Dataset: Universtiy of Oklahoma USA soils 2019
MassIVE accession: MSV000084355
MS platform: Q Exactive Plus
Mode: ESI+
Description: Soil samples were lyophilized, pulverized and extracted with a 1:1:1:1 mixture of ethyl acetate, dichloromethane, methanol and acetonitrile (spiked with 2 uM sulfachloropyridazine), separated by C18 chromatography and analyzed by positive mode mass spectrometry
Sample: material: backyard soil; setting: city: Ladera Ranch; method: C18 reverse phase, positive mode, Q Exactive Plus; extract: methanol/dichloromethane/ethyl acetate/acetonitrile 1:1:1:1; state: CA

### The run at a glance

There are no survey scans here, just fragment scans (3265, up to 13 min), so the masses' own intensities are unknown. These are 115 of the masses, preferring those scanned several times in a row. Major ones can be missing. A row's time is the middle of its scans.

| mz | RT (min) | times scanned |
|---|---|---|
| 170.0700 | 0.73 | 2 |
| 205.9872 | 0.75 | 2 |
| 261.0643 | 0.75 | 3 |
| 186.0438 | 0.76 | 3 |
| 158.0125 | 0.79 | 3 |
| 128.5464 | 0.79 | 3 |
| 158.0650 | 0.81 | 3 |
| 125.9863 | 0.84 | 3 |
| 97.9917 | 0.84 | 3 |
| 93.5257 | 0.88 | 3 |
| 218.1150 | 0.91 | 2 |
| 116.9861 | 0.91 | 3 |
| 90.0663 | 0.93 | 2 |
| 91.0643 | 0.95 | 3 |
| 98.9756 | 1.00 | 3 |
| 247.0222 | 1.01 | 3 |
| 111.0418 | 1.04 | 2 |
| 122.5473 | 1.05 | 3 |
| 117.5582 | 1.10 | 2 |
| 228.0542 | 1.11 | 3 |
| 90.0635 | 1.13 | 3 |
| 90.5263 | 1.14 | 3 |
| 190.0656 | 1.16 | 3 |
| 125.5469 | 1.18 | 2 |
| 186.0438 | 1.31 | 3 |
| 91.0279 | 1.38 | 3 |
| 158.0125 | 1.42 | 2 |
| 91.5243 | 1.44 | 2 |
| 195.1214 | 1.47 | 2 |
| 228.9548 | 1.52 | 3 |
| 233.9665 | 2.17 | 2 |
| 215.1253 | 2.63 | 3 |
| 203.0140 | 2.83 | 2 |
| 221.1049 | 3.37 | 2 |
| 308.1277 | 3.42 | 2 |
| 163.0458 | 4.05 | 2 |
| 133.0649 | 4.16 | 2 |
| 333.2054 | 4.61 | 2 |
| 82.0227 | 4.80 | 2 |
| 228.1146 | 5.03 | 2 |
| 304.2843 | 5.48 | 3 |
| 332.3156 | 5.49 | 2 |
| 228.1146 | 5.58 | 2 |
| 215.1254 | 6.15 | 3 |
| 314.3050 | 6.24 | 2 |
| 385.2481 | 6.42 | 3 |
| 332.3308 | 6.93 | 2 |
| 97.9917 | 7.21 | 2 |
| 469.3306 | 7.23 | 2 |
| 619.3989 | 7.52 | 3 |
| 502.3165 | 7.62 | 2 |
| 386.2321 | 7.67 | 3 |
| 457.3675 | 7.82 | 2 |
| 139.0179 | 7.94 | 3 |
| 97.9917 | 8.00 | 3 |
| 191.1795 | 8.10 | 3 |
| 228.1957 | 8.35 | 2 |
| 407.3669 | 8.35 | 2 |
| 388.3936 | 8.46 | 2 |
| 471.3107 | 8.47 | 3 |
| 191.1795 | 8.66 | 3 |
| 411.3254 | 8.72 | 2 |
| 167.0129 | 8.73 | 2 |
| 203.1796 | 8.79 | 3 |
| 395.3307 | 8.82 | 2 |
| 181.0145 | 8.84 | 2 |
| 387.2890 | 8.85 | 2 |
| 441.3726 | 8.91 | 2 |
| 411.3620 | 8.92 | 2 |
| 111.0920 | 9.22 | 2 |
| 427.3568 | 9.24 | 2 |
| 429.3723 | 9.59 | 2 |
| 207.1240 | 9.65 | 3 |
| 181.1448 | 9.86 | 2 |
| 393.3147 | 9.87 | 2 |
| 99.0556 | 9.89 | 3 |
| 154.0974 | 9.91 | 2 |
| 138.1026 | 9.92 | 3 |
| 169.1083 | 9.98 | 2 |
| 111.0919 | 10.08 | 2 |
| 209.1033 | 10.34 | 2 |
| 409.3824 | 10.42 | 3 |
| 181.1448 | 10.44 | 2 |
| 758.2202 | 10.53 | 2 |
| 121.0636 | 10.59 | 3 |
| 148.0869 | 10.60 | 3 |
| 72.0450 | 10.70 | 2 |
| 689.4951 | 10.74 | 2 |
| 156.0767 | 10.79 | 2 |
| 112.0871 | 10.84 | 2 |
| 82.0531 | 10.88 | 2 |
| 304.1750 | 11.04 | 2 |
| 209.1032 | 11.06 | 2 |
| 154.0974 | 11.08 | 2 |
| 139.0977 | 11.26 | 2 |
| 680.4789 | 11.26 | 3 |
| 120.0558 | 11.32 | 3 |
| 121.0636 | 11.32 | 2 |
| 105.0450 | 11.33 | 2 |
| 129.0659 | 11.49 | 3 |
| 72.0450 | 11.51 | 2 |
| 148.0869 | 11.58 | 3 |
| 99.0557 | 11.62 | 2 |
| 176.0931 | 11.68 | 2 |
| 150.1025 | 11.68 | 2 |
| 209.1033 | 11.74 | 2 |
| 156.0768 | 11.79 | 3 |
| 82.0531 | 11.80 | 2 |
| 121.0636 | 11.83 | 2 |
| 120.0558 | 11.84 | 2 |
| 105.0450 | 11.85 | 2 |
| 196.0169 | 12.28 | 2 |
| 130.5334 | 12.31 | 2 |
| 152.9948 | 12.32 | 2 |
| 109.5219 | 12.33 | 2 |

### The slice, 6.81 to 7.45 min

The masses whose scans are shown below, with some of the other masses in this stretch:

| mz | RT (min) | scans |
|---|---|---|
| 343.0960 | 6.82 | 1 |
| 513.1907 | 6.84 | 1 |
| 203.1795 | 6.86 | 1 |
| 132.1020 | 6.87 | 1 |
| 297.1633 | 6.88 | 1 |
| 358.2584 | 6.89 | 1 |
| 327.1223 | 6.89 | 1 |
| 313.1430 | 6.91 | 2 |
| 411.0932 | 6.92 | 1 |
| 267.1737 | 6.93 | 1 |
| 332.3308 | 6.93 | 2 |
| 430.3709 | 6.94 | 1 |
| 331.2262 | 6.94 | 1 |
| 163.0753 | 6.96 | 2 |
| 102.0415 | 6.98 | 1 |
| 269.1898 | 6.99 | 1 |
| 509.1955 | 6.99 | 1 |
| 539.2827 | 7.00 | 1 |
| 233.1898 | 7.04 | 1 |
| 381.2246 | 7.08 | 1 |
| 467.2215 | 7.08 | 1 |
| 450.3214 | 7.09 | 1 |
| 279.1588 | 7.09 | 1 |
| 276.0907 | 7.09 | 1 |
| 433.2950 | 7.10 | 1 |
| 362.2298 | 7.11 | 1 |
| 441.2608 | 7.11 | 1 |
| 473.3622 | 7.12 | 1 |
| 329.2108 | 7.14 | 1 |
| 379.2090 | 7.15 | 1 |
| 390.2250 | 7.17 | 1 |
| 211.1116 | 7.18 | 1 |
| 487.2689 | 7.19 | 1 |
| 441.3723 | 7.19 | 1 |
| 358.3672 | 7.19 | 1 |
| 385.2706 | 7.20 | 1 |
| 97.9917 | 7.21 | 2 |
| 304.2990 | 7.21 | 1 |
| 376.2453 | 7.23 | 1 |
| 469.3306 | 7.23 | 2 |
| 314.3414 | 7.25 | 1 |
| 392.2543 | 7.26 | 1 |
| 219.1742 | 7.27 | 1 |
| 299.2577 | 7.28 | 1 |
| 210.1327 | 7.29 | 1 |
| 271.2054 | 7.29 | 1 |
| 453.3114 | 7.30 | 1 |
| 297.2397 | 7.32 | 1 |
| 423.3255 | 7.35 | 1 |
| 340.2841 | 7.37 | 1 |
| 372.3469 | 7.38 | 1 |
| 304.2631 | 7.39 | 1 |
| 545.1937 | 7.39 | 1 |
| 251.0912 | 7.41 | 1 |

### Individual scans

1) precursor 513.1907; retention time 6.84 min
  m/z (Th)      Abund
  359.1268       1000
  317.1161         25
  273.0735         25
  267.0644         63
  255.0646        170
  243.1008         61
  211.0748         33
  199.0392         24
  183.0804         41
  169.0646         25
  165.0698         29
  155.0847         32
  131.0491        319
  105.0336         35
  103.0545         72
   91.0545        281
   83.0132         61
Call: Likely formula C31H28O7 ([M+H]+, ion C31H29O7+). (p = 0.97). Class: Diarylheptanoids.
Chance of each structure for C31H28O7 [M+H]+: COc1cc(O)c(C(c2ccccc2)c2c(O)c(C)c(O)c3c2OC(c2ccccc2)CC3=O)c(O)c1C, p=10%; something else, p=90%
Annotated peaks: 359.1268: C23H19O4+; 267.0644: C16H11O4+; 255.0646: C15H11O4+; 243.1008: C15H15O3+; 183.0804: C13H11O+; 131.0491: C9H7O+; 103.0545: C8H7+; 91.0545: C7H7+; 83.0132: C4H3O2+

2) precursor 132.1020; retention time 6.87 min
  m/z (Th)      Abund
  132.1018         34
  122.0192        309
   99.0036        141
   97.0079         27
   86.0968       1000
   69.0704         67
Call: Likely formula C6H13NO2 ([M+H]+, ion C6H14NO2+). (p = 0.99). Class: Carboxylic acids and derivatives.
Chance of each structure for C6H13NO2 [M+H]+: Leucine, CC(C)CC(N)C(=O)O, p=30%; Isoleucine, CCC(C)C(N)C(=O)O, p=13%; Norleucine, CCCCC(N)C(=O)O, p=3%; something else, p=54%
Annotated peaks: 132.1018: C6H14NO2+ precursor; 86.0968: C5H12N+ (loss of CH2O2); 69.0704: C5H9+ (loss of CH5NO2)

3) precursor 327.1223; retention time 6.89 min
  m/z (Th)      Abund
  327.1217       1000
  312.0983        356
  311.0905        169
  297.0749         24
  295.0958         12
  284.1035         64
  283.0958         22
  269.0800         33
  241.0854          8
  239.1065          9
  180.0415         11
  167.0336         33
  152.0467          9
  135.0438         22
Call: The ion is C19H19O5+. (p = 1.00). Class: Flavonoids.
Annotated peaks: 327.1217: C19H19O5+ precursor; 312.0983: C18H16O5+•; 311.0905: C18H15O5+ (loss of CH4); 297.0749: C17H13O5+ (loss of C2H6); 284.1035: C17H16O4+•; 283.0958: C17H15O4+ (loss of C2H4O); 269.0800: C16H13O4+ (loss of C3H6O); 167.0336: C8H7O4+; 135.0438: C8H7O2+

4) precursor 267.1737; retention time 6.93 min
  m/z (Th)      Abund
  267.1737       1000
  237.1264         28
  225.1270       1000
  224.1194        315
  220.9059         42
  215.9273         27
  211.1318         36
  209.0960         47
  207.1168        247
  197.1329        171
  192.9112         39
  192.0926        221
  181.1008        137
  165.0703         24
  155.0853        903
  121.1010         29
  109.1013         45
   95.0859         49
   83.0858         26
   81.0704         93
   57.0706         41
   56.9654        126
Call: The ion is C19H23O+. (p = 1.00).
Annotated peaks: 267.1737: C19H23O+ precursor; 225.1270: C16H17O+ (loss of C3H6); 224.1194: C16H16O+•; 209.0960: C15H13O+ (loss of C4H10); 207.1168: C16H15+ (loss of C3H8O); 197.1329: C15H17+ (loss of C4H6O); 181.1008: C14H13+ (loss of C5H10O); 155.0853: C12H11+; 109.1013: C8H13+; 95.0859: C7H11+; 81.0704: C6H9+; 57.0706: C4H9+

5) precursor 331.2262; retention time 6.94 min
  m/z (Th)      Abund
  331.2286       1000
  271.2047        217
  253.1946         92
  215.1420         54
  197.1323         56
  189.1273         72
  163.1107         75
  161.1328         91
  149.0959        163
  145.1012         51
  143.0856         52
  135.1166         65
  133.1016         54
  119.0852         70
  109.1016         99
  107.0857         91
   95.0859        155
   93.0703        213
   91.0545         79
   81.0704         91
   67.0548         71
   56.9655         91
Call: Likely formula C21H30O3 ([M+H]+, ion C21H31O3+). (p = 0.91).
Chance of each structure for C21H30O3 [M+H]+: C=C1CC23CCC4C(C)(C(=O)OC)CCCC4(C)C2CC1C(=O)C3, p=23%; C=C1C(=O)C23CCC1CC2C1(C)CCCC(C)(C(=O)OC)C1CC3, p=7%; COC(=O)C1(C)CCCC2(C)C3CC4CCC3(C=C4C=O)CCC12, p=7%; COC(=O)C1(C)CCCC2(C)C1CCC13CC4OC=CC41CCC23, p=5%; something else, p=58%
Annotated peaks: 331.2286: C21H31O3+ precursor; 253.1946: C19H25+ (loss of C2H6O3); 197.1323: C15H17+; 189.1273: C13H17O+; 161.1328: C12H17+; 149.0959: C10H13O+; 145.1012: C11H13+; 143.0856: C11H11+; 135.1166: C10H15+; 133.1016: C10H13+; 119.0852: C9H11+; 109.1016: C8H13+; 107.0857: C8H11+; 95.0859: C7H11+; 93.0703: C7H9+; 91.0545: C7H7+; 81.0704: C6H9+; 67.0548: C5H7+

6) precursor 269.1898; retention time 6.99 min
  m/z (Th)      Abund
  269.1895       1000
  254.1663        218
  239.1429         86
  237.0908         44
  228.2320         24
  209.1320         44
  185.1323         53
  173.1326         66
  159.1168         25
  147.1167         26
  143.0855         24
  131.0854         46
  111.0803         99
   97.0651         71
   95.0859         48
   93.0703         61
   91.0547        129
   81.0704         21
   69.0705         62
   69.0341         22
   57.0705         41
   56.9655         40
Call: Ion formula probably C19H25O+. (p = 0.79).
Annotated peaks: 269.1895: C19H25O+ precursor; 254.1663: C18H22O+•; 239.1429: C17H19O+ (loss of C2H6); 209.1320: C16H17+ (loss of C3H8O); 185.1323: C14H17+ (loss of C5H8O); 173.1326: C13H17+ (loss of C6H8O); 159.1168: C12H15+; 147.1167: C11H15+; 143.0855: C11H11+; 131.0854: C10H11+; 111.0803: C7H11O+; 97.0651: C6H9O+; 95.0859: C7H11+; 93.0703: C7H9+; 91.0547: C7H7+; 81.0704: C6H9+; 69.0705: C5H9+; 69.0341: C4H5O+; 57.0705: C4H9+

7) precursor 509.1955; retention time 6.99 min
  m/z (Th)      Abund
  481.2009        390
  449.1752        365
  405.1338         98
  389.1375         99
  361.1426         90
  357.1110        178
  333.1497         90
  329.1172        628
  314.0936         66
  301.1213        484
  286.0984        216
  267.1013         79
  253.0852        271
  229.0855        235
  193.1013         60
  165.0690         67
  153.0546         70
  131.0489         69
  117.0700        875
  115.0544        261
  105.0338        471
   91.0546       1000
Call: Mass differences fit CO to 481.2009, C2H4O2 to 449.1752. Candidate ion formulas, none certain: C32H29O6+ 0.63; C24H33N2O8S+ 0.12. If C32H29O6+: peaks explained: 481.2009 C31H29O5+, 449.1752 C30H25O4+, 405.1338 C24H21O6+, 389.1375 C24H21O5+, 361.1426 C23H21O4+, 357.1110 C23H17O4+, 333.1497 C22H21O3+, 329.1172 C22H17O3+, 301.1213 C21H17O2+, 267.1013 C17H15O3+, 253.0852 C16H13O3+, 229.0855 C14H13O3+, 193.1013 C15H13+, 153.0546 C8H9O3+, 131.0489 C9H7O+, 117.0700 C9H9+, 115.0544 C9H7+, 105.0338 C7H5O+, 91.0546 C7H7+.

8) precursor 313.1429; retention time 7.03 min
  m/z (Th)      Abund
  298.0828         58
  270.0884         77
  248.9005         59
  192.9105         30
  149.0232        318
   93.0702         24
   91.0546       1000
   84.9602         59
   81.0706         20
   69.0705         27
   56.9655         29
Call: Benzyl butyl phthalate, CCCCOC(=O)c1ccccc1C(=O)OCc1ccccc1 or a close isomer (C19H20O4, [M+H]+). (p = 0.91). Class: Benzene and substituted derivatives.
Annotated peaks: 149.0232: C8H5O3+; 91.0546: C7H7+

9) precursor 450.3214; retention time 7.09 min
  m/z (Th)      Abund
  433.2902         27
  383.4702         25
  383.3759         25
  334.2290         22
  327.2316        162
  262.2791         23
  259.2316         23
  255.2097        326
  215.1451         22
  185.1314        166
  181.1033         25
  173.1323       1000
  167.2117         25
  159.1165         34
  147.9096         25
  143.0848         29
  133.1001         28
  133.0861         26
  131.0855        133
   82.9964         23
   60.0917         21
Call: The ion is C26H44NO5+. This ion alone may not settle the call. (p = 0.92).
Annotated peaks: 173.1323: C13H17+; 131.0855: C10H11+

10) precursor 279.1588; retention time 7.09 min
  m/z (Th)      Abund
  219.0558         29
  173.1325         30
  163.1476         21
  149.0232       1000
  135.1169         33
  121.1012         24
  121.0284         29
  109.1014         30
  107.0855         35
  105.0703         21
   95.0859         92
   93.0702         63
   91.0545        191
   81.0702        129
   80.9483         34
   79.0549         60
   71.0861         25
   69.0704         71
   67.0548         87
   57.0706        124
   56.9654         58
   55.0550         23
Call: Tentative: Dibutyl phthalate (C16H22O4, [M+H]+), CCCCOC(=O)c1ccccc1C(=O)OCCCC, or a close isomer. Ambiguous: O=C1CCC2(CC1)OOC1(O2)C2CC3CC(C2)CC1C3 fits too. (Benzenoids / Benzene and substituted derivatives).
Annotated peaks: 149.0232: C8H5O3+; 135.1169: C10H15+; 121.1012: C9H13+; 121.0284: C7H5O2+; 109.1014: C8H13+; 105.0703: C8H9+; 95.0859: C7H11+; 81.0702: C6H9+; 79.0549: C6H7+; 69.0704: C5H9+; 67.0548: C5H7+; 57.0706: C4H9+; 55.0550: C4H7+

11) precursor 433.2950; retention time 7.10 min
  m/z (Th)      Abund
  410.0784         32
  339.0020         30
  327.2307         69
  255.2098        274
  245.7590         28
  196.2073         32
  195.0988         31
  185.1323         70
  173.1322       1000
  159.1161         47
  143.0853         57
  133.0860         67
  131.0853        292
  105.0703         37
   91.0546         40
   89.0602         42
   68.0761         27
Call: Tentatively CC(C)c1ccc2c(c1)CCC1C(C)(C(=O)OCCOCCOCCO)CCCC21C (C26H40O5, [M+H]+). (p = 0.68). Class: Prenol lipids.
Chance of each structure for C26H40O5 [M+H]+: CC(C)c1ccc2c(c1)CCC1C(C)(C(=O)OCCOCCOCCO)CCCC21C, p=68%; something else, p=32%
Annotated peaks: 185.1323: C14H17+; 173.1322: C13H17+; 159.1161: C12H15+; 143.0853: C11H11+; 131.0853: C10H11+; 91.0546: C7H7+

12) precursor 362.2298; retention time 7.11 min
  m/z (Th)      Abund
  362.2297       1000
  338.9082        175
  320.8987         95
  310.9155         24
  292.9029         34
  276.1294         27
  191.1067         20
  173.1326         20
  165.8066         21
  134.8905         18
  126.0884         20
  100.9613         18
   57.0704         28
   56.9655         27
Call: Fragments with one fitting formula: 57.0704 C4H9+.

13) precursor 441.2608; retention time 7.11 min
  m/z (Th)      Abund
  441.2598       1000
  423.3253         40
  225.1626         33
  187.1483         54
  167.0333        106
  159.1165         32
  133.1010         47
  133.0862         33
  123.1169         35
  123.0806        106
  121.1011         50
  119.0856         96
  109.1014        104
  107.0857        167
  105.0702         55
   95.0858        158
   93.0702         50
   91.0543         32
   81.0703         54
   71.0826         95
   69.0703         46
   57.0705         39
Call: Likely formula C25H38O5 ([M+Na]+, ion C25H38NaO5+). A better scan would help confirm this. (p = 0.83).
Chance of each structure for C25H38O5 [M+Na]+: CC=C(C)C(=O)OC1C=C(C)CCC=C(C)CC(OC(=O)C(C)=CC)C1C(C)(C)O, p=13%; C=C(C)C1CC2(C)C(C)CC(OC(=O)C(C)=CC)CC2C(OC(=O)C(C)=CC)C1O, p=6%; something else, p=81%
Annotated peaks: 441.2598: C25H38NaO5+ precursor; 187.1483: C14H19+; 167.0333: C8H7O4+; 159.1165: C12H15+; 133.1010: C10H13+; 123.1169: C9H15+; 123.0806: C8H11O+; 121.1011: C9H13+; 119.0856: C9H11+; 109.1014: C8H13+; 107.0857: C8H11+; 105.0702: C8H9+; 95.0858: C7H11+; 93.0702: C7H9+; 91.0543: C7H7+; 81.0703: C6H9+; 69.0703: C5H9+; 57.0705: C4H9+

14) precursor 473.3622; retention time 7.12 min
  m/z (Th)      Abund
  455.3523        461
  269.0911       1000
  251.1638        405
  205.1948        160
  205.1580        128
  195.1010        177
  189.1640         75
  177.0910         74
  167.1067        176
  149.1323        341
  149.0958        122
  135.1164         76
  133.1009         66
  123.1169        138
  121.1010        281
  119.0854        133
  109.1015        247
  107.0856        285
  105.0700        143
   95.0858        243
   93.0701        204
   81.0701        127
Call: Likely formula C30H48O4 ([M+H]+, ion C30H49O4+). (p = 0.81).
Annotated peaks: 455.3523: C30H47O3+ (loss of H2O); 251.1638: C15H23O3+; 205.1948: C15H25+; 205.1580: C14H21O+; 195.1010: C11H15O3+; 189.1640: C14H21+; 177.0910: C11H13O2+; 167.1067: C10H15O2+; 149.1323: C11H17+; 149.0958: C10H13O+; 135.1164: C10H15+; 133.1009: C10H13+; 123.1169: C9H15+; 121.1010: C9H13+; 119.0854: C9H11+; 109.1015: C8H13+; 107.0856: C8H11+; 105.0700: C8H9+; 95.0858: C7H11+; 93.0701: C7H9+; 81.0701: C6H9+

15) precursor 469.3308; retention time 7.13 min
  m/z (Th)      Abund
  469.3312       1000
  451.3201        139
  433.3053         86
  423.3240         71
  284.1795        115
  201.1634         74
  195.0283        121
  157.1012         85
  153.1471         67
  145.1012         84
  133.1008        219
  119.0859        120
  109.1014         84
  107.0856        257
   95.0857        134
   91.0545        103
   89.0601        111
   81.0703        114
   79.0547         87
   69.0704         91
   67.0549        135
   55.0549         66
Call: The ion is C30H45O4+. (p = 0.99).
Annotated peaks: 469.3312: C30H45O4+ precursor; 451.3201: C30H43O3+ (loss of H2O); 201.1634: C15H21+; 157.1012: C12H13+; 145.1012: C11H13+; 133.1008: C10H13+; 119.0859: C9H11+; 109.1014: C8H13+; 107.0856: C8H11+; 95.0857: C7H11+; 91.0545: C7H7+; 81.0703: C6H9+; 79.0547: C6H7+; 69.0704: C5H9+; 67.0549: C5H7+; 55.0549: C4H7+

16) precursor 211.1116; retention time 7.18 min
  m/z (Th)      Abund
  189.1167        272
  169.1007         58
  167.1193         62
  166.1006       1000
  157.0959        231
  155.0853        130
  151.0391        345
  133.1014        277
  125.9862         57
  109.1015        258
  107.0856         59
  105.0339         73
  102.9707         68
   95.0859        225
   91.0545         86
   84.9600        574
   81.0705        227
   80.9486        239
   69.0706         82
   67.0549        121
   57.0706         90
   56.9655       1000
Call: Fragments with one fitting formula: 169.1007 C13H13+, 155.0853 C12H11+, 133.1014 C10H13+, 109.1015 C8H13+, 95.0859 C7H11+, 91.0545 C7H7+, 81.0705 C6H9+, 69.0706 C5H9+, 67.0549 C5H7+, 57.0706 C4H9+.

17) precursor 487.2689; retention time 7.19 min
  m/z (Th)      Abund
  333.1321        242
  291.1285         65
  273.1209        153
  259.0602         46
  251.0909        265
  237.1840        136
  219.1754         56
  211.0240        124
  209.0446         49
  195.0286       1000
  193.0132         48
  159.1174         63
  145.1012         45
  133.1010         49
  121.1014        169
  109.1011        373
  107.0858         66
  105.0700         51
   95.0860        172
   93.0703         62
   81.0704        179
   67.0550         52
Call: Likely formula C28H38O7 ([M+H]+, ion C28H39O7+). (p = 0.93).
Chance of each structure for C28H38O7 [M+H]+: Macrocarpal N, CC(=O)CCC1C(C2C(=O)CCC2(C)C(CC(C)C)c2c(O)c(C=O)c(O)c(C=O)c2O)C1(C)C, p=27%; something else, p=73%
Annotated peaks: 259.0602: C14H11O5+; 251.0909: C13H15O5+; 219.1754: C15H23O+; 211.0240: C9H7O6+; 209.0446: C10H9O5+; 195.0286: C9H7O5+; 193.0132: C9H5O5+; 159.1174: C12H15+; 145.1012: C11H13+; 133.1010: C10H13+; 121.1014: C9H13+; 109.1011: C8H13+; 107.0858: C8H11+; 105.0700: C8H9+; 95.0860: C7H11+; 93.0703: C7H9+; 81.0704: C6H9+; 67.0550: C5H7+

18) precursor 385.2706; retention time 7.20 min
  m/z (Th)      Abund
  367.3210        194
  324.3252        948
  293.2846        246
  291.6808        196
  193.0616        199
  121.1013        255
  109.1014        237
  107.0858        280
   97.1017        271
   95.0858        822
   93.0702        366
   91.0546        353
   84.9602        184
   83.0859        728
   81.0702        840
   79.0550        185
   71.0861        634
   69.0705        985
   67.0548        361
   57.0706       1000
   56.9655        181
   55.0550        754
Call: Fragments with one fitting formula: 121.1013 C9H13+, 109.1014 C8H13+, 107.0858 C8H11+, 97.1017 C7H13+, 95.0858 C7H11+, 93.0702 C7H9+, 91.0546 C7H7+, 83.0859 C6H11+, 81.0702 C6H9+, 79.0550 C6H7+, 71.0861 C5H11+, 69.0705 C5H9+, 67.0548 C5H7+, 57.0706 C4H9+, 55.0550 C4H7+.

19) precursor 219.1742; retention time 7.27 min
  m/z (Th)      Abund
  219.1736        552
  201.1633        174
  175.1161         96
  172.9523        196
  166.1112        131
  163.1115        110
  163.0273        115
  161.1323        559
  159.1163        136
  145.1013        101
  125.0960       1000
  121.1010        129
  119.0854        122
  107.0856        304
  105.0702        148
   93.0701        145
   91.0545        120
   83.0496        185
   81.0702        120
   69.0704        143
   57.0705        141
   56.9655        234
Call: The ion is C15H23O+. (p = 1.00).
Annotated peaks: 219.1736: C15H23O+ precursor; 201.1633: C15H21+ (loss of H2O); 163.1115: C11H15O+ (loss of C4H8); 161.1323: C12H17+ (loss of C3H6O); 159.1163: C12H15+ (loss of C3H8O); 145.1013: C11H13+ (loss of C4H10O); 125.0960: C8H13O+ (loss of C7H10); 121.1010: C9H13+ (loss of C6H10O); 119.0854: C9H11+; 107.0856: C8H11+; 105.0702: C8H9+; 93.0701: C7H9+; 91.0545: C7H7+; 83.0496: C5H7O+; 81.0702: C6H9+; 69.0704: C5H9+; 57.0705: C4H9+

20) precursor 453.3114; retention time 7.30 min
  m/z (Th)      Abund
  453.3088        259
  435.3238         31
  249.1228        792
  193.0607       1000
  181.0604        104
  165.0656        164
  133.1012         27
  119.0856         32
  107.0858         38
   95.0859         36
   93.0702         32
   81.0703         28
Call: Ion formula probably C28H41N2O3+. (p = 0.73).
Annotated peaks: 453.3088: C28H41N2O3+ precursor; 249.1228: C13H17N2O3+; 193.0607: C9H9N2O3+; 181.0604: C8H9N2O3+; 165.0656: C8H9N2O2+

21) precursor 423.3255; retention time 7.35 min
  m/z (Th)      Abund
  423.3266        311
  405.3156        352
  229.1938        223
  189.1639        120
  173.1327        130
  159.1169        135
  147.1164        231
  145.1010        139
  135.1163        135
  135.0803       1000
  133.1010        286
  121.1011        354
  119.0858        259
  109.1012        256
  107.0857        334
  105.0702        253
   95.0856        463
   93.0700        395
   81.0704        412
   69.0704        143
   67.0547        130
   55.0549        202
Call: The ion is C29H43O2+. (p = 0.99).
Annotated peaks: 423.3266: C29H43O2+ precursor; 405.3156: C29H41O+ (loss of H2O); 189.1639: C14H21+; 173.1327: C13H17+; 159.1169: C12H15+; 147.1164: C11H15+; 145.1010: C11H13+; 135.1163: C10H15+; 135.0803: C9H11O+; 133.1010: C10H13+; 121.1011: C9H13+; 119.0858: C9H11+; 109.1012: C8H13+; 107.0857: C8H11+; 105.0702: C8H9+; 95.0856: C7H11+; 93.0700: C7H9+; 81.0704: C6H9+; 69.0704: C5H9+; 67.0547: C5H7+; 55.0549: C4H7+

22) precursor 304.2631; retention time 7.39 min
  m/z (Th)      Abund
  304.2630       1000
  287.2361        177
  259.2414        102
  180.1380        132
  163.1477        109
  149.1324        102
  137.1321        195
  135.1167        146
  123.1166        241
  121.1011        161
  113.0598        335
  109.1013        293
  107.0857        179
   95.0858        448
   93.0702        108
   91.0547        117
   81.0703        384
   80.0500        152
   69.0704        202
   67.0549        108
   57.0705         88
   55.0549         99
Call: The ion is C20H34NO+. (p = 1.00).
Annotated peaks: 304.2630: C20H34NO+ precursor; 287.2361: C20H31O+ (loss of NH3); 259.2414: C19H31+ (loss of CH3NO); 180.1380: C11H18NO+; 163.1477: C12H19+; 149.1324: C11H17+; 137.1321: C10H17+; 135.1167: C10H15+; 123.1166: C9H15+; 121.1011: C9H13+; 109.1013: C8H13+; 107.0857: C8H11+; 95.0858: C7H11+; 93.0702: C7H9+; 91.0547: C7H7+; 81.0703: C6H9+; 80.0500: C5H6N+; 69.0704: C5H9+; 67.0549: C5H7+; 57.0705: C4H9+; 55.0549: C4H7+

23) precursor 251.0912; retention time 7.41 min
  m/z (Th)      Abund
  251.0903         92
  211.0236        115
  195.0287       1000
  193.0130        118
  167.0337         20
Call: Likely formula C13H14O5 ([M+H]+, ion C13H15O5+). (p = 0.73).
Chance of each structure for C13H14O5 [M+H]+: CC(C)=CCc1c(O)c(C=O)c(O)c(C=O)c1O (in silico), p=11%; something else, p=89%
Annotated peaks: 251.0903: C13H15O5+ precursor; 195.0287: C9H7O5+ (loss of C4H8); 193.0130: C9H5O5+ (loss of C4H10)

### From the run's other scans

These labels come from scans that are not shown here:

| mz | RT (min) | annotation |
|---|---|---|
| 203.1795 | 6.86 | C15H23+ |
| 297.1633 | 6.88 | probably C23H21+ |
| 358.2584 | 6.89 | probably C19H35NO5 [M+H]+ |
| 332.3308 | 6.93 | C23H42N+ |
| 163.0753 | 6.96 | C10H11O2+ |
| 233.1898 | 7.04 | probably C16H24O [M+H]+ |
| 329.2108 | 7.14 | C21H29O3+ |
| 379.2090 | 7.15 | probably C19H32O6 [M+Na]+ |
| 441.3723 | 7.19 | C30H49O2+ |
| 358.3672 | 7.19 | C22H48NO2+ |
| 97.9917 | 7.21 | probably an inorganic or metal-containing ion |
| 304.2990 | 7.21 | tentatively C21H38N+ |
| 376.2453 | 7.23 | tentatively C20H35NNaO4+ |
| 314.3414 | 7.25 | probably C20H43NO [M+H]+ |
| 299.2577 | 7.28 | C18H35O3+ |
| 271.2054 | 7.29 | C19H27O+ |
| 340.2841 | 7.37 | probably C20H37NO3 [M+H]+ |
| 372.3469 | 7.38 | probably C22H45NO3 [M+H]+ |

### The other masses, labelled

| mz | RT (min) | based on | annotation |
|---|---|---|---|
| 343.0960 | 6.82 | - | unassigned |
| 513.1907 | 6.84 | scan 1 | probably C31H28O7 [M+H]+ |
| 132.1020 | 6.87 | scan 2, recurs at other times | probably C6H13NO2 [M+H]+ (perhaps background, or a peak's tail) |
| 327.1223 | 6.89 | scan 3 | C19H19O5+ |
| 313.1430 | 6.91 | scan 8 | Benzyl butyl phthalate or an isomer, C19H20O4 [M+H]+, usually a lab contaminant |
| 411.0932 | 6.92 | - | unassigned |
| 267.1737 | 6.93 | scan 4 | C19H23O+ |
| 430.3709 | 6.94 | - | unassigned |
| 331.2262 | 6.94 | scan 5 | probably C21H30O3 [M+H]+ |
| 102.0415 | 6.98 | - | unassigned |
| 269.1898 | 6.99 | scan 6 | tentatively C19H25O+ |
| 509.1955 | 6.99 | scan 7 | unassigned |
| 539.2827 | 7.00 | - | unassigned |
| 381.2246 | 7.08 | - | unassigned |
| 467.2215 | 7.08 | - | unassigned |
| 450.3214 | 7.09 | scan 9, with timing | probably [M+NH4]+ of the molecule that gives 433.2950 (C26H40O5), usually a lab contaminant |
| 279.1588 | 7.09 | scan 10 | tentatively Dibutyl phthalate or an isomer, C16H22O4 [M+H]+, usually a lab contaminant |
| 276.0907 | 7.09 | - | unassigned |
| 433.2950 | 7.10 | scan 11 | tentatively CC(C)c1ccc2c(c1)CCC1C(C)(C(=O)OCCOCCOCCO)CCCC21C, C26H40O5 [M+H]+, usually a lab contaminant |
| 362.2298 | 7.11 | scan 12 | unassigned |
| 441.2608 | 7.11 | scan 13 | probably C25H38O5 [M+Na]+ |
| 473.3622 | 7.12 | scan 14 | probably C30H48O4 [M+H]+ |
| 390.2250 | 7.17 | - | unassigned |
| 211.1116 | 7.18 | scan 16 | unassigned |
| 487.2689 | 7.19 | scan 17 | probably C28H38O7 [M+H]+ |
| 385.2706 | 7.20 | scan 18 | unassigned |
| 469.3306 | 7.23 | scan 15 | C30H45O4+ |
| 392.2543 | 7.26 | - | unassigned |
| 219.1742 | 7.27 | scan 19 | C15H23O+ |
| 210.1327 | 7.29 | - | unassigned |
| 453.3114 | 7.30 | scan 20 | tentatively C28H41N2O3+ |
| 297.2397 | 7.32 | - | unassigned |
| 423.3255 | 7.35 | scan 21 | C29H43O2+ |
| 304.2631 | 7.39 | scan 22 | C20H34NO+ |
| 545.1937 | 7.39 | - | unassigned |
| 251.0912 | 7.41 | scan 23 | probably C13H14O5 [M+H]+ |

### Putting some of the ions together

- At 7.10 min, 2 masses probably come from one molecule, tentatively CC(C)c1ccc2c(c1)CCC1C(C)(C(=O)OCCOCCOCCO)CCCC21C (C26H40O5), usually a lab contaminant: 433.2950 [M+H]+ and 450.3214 [M+NH4]+.